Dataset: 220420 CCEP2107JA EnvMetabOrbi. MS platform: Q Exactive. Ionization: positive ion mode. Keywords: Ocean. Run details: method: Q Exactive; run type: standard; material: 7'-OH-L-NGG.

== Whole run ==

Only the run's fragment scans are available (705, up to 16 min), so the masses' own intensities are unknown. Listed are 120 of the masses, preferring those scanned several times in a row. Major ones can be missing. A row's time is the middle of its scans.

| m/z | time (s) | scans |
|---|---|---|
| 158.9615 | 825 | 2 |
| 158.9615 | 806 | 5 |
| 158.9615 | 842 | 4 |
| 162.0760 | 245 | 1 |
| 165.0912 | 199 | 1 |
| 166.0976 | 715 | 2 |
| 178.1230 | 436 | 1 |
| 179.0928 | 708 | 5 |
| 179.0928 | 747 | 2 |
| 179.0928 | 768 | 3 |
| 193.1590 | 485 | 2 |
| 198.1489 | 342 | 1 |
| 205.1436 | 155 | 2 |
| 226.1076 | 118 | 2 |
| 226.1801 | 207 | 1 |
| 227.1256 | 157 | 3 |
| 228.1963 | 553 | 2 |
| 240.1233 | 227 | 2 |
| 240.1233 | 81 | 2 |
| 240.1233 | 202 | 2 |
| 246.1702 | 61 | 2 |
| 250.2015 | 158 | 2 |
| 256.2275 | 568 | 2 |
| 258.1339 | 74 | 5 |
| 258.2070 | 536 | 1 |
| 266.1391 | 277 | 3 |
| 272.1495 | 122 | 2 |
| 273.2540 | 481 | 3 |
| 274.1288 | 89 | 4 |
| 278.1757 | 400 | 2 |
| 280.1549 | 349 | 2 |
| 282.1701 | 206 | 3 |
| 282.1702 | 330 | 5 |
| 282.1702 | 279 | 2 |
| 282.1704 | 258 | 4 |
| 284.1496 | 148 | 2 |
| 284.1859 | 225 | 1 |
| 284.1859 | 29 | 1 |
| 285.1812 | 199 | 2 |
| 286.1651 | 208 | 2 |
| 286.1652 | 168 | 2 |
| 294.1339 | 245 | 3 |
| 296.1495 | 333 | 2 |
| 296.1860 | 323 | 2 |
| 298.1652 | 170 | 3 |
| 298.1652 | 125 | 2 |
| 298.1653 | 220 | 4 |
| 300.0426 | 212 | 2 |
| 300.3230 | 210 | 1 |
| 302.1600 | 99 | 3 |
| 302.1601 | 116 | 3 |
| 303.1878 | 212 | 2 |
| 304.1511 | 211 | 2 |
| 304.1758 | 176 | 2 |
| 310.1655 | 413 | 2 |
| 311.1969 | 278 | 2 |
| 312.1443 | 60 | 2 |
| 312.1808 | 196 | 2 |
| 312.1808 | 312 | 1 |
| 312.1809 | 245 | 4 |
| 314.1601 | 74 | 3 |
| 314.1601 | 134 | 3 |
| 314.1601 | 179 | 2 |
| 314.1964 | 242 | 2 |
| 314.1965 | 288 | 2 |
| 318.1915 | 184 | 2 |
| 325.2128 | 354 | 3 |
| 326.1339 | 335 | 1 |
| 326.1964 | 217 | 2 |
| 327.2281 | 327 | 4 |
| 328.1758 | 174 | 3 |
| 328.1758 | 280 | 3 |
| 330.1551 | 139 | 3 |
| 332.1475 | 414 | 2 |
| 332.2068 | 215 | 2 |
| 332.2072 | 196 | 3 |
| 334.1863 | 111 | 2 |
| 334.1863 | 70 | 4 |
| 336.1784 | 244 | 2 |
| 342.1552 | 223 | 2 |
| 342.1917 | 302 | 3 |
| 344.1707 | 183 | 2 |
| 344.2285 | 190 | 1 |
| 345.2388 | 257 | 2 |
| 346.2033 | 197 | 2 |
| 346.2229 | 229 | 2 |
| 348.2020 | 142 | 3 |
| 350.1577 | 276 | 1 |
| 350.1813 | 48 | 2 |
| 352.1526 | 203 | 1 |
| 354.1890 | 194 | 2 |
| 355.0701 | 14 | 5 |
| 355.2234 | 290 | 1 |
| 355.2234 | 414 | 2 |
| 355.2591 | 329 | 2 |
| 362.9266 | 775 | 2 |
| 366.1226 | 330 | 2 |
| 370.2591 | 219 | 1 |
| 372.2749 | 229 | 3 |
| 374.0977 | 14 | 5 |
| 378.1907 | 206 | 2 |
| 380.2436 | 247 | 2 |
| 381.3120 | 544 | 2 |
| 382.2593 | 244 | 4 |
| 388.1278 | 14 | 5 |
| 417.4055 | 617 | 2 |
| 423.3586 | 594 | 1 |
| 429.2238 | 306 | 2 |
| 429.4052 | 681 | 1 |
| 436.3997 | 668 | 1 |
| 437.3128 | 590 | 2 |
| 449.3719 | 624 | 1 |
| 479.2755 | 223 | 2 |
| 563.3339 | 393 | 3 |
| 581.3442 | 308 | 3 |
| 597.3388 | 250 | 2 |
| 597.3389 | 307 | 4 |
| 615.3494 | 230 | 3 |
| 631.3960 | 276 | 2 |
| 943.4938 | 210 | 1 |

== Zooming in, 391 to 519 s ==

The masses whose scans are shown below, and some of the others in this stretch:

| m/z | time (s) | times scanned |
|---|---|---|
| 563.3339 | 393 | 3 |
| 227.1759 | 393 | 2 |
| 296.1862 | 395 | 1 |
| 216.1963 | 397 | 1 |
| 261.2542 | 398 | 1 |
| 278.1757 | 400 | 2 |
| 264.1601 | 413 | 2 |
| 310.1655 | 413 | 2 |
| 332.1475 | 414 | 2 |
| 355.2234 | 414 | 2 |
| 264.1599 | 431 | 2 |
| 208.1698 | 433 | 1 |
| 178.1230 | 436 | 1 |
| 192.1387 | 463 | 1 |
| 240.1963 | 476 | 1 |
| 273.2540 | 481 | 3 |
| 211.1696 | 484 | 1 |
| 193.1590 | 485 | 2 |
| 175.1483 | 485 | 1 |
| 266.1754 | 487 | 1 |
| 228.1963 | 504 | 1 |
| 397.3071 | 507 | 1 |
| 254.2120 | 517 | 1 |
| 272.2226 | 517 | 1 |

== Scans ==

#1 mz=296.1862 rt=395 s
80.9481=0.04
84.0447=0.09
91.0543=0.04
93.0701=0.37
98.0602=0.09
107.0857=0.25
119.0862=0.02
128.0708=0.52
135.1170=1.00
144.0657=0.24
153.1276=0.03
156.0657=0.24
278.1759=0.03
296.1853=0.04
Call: Composition C16H26NO4+; not identified further.

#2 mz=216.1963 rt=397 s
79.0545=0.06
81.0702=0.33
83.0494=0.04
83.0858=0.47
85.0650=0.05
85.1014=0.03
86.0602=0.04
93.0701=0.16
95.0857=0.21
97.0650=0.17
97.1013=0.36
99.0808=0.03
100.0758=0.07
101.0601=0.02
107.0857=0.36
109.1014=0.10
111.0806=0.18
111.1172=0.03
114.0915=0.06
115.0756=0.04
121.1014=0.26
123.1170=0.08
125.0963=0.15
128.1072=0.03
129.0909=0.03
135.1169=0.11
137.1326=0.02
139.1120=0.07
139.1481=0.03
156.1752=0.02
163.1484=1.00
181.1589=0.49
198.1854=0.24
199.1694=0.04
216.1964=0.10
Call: Composition C12H26NO2+; not identified further.

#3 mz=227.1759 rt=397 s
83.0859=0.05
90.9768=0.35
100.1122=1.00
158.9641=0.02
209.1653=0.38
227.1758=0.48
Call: Mass differences fit H2O to 209.1653. Fragment formulas: 209.1653 C12H21N2O+, 100.1122 C6H14N+. Likely formula C12H22N2O2 ([M+H]+, ion C12H23N2O2+).
Possible structures for C12H22N2O2 [M+H]+ (probability):
- 1,8-diazacyclotetradecane-2,7-dione, O=C1CCCCC(=O)NCCCCCCN1, p=59%
- none of these, p=41%

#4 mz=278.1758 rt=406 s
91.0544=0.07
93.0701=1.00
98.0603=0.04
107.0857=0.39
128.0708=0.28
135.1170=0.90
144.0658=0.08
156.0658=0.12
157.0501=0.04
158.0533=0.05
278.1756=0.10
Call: Likely formula C16H23NO3 ([M+H]+, ion C16H24NO3+).

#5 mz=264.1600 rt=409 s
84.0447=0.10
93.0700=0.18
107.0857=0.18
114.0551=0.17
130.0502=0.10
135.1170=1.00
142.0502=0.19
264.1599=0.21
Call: Peaks explained: 142.0502 C6H8NO3+, 135.1170 C10H15+, 107.0857 C8H11+, 93.0700 C7H9+. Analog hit: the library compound | CC1=C(CN2CCCC2C(=O)O)C(C)(C)CC=C1 | [M+H]+ | delta +13.9793 | +O -H2. (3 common, 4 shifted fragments) Ion C15H22NO3+, neutral C15H21NO3. Reads as CH2 oxidized to a carbonyl. The scaffold is a hypothesis.

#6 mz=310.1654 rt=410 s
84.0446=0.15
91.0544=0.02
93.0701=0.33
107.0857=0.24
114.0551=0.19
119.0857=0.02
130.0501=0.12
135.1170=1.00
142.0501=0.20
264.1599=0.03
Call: Fragment formulas: 142.0501 C6H8NO3+, 135.1170 C10H15+, 114.0551 C5H8NO2+, 107.0857 C8H11+, 93.0701 C7H9+, 84.0446 C4H6NO+. Ion formula probably C16H24NO5+.

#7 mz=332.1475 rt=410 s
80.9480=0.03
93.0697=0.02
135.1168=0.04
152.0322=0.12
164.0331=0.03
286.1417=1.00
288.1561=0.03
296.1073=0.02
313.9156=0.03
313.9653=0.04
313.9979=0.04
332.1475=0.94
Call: Mass differences fit CH2O2 to 286.1417. Formula: undetermined. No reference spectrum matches.

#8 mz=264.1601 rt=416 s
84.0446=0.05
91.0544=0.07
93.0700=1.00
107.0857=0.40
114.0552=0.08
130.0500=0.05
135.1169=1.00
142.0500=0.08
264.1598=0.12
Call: Fragment formulas: 142.0500 C6H8NO3+, 135.1169 C10H15+, 114.0552 C5H8NO2+, 107.0857 C8H11+, 93.0700 C7H9+, 91.0544 C7H7+. Composition C15H22NO3+; not identified further.

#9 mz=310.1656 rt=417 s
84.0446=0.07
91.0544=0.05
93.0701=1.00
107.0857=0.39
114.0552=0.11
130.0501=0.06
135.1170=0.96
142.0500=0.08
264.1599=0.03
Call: Mass differences fit C8H13NO5 to 107.0857. Assigned ions: 135.1170 C10H15+, 93.0701 C7H9+. Ion formula probably C16H24NO5+.

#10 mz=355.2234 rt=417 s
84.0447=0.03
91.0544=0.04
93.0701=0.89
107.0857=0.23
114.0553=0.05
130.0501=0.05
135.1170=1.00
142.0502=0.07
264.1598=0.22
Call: Mass differences fit C3H9NO2 to 264.1598. Formula candidates: C18H31N2O5+, score 0.57. Top candidate: [M+H]+ of C18H30N2O5. If C18H31N2O5+: assigned ions: 135.1170 C10H15+, 93.0701 C7H9+. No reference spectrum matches.

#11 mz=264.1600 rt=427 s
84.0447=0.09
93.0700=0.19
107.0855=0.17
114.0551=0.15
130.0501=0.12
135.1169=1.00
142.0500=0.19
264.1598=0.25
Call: Fragment formulas: 142.0500 C6H8NO3+, 135.1169 C10H15+, 107.0855 C8H11+, 93.0700 C7H9+. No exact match. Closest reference: a known compound, CC1=C(CN2CCCC2C(=O)O)C(C)(C)CC=C1 ([M+H]+ 250.1802), shifted by +13.9793 (+O -H2). 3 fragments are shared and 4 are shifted. That gives C15H21NO3 ([M+H]+). Suggests CH2 oxidized to a carbonyl. The link is tentative.

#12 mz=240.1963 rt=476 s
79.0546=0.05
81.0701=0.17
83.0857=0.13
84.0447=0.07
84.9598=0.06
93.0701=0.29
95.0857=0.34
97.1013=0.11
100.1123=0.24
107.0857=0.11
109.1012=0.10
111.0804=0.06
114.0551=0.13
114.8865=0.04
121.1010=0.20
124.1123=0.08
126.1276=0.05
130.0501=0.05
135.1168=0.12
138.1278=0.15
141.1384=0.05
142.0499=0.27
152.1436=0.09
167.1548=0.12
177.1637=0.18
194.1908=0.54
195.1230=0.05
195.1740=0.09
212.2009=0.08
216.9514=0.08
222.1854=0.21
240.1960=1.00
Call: Composition C14H26NO2+; not identified further.

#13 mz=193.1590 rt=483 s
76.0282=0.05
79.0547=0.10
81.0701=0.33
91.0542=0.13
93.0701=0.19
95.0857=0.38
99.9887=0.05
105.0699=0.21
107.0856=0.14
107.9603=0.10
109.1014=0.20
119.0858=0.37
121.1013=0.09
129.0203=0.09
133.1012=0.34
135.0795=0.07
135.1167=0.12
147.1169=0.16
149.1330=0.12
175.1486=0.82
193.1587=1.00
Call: Assigned product ions: 175.1486 C13H19+, 95.0857 C7H11+. Composition C13H21O+; not identified further.

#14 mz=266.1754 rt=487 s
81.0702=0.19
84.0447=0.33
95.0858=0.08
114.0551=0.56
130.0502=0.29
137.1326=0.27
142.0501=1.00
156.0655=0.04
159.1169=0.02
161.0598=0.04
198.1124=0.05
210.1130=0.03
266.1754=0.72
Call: Assigned product ions: 142.0501 C6H8NO3+, 137.1326 C10H17+, 114.0551 C5H8NO2+, 84.0447 C4H6NO+. Composition C15H24NO3+; not identified further.

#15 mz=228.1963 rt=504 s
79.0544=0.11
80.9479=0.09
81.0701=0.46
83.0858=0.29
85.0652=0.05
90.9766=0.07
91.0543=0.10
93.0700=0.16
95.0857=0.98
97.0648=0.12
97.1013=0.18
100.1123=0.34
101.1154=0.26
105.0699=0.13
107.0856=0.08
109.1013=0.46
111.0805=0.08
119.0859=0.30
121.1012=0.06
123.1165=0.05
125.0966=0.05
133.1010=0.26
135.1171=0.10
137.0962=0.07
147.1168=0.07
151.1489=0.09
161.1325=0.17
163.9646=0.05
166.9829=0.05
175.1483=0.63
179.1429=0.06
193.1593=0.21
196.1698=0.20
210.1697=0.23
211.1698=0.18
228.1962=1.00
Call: Fragments: 175.1483 C13H19+, 95.0857 C7H11+. Composition C13H26NO2+; not identified further. Likely class: Fatty Acyls.

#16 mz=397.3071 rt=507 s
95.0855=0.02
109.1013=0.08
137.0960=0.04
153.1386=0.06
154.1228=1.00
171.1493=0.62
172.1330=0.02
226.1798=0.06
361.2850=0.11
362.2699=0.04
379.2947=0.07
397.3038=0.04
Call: Likely formula C22H40N2O4 ([M+H]+, ion C22H41N2O4+).
Possible structures for C22H40N2O4 [M+H]+ (probability):
- NC(=O)CC1(CNC(=O)CCCCCCCCCCCC(=O)O)CCCCC1 (in silico), p=11%
- none of these, p=89%

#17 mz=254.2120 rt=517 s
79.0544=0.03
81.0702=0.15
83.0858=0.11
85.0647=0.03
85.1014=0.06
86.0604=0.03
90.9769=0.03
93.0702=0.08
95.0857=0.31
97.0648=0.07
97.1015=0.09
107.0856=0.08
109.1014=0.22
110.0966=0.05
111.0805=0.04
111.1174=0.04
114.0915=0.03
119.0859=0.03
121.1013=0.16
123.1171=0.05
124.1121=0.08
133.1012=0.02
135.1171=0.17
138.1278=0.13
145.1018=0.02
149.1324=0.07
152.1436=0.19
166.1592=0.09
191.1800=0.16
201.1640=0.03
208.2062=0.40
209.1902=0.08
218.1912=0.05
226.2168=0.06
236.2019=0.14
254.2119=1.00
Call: Fragments: 208.2062 C14H26N+, 152.1436 C10H18N+, 135.1171 C10H15+, 121.1013 C9H13+, 109.1014 C8H13+, 95.0857 C7H11+. Composition C15H28NO2+; not identified further.

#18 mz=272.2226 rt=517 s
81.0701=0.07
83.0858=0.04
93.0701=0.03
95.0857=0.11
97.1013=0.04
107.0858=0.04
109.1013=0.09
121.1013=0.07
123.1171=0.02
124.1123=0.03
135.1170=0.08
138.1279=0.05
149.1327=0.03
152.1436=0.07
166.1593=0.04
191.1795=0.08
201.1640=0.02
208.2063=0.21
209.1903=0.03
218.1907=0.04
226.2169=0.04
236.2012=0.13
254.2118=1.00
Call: Likely formula C15H29NO3 ([M+H]+, ion C15H30NO3+).
Possible structures for C15H29NO3 [M+H]+ (probability):
- 15-amino-15-oxopentadecanoic acid, NC(=O)CCCCCCCCCCCCCC(=O)O (in silico), p=16%
- none of these, p=84%

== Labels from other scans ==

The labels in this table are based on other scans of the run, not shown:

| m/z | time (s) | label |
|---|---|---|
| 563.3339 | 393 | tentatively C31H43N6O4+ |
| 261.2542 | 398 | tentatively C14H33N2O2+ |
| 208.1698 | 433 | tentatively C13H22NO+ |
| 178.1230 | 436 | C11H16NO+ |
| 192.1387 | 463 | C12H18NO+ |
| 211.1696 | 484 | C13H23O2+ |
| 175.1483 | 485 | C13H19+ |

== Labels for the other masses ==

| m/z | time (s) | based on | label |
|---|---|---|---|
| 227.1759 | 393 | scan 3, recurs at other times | probably C12H22N2O2 [M+H]+ (perhaps background, or a peak's tail) |
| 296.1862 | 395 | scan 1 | C16H26NO4+ |
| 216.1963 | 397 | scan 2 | C12H26NO2+ |
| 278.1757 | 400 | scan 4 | probably C16H23NO3 [M+H]+ |
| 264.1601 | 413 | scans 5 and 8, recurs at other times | probably C15H21NO3 [M+H]+ (perhaps background, or a peak's tail) |
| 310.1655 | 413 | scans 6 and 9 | tentatively C16H24NO5+ |
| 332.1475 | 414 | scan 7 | unlabelled |
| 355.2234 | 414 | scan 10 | unlabelled |
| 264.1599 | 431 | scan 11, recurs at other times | probably C15H21NO3 [M+H]+ (perhaps background, or a peak's tail) |
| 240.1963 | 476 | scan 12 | C14H26NO2+ |
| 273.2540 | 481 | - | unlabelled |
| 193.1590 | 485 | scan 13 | C13H21O+ |
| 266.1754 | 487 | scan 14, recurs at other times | C15H24NO3+ (perhaps background, or a peak's tail) |
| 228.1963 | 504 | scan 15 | C13H26NO2+ |
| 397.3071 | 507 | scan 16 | probably C22H40N2O4 [M+H]+ |
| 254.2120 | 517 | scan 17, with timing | probably [M+H-H2O]+ of the molecule that gives 272.2226 (C15H29NO3) |
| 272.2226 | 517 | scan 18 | probably C15H29NO3 [M+H]+ |

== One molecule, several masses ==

- At 517 s, 2 masses probably come from one molecule, C15H29NO3: 272.2226 [M+H]+ and 254.2120 [M+H-H2O]+.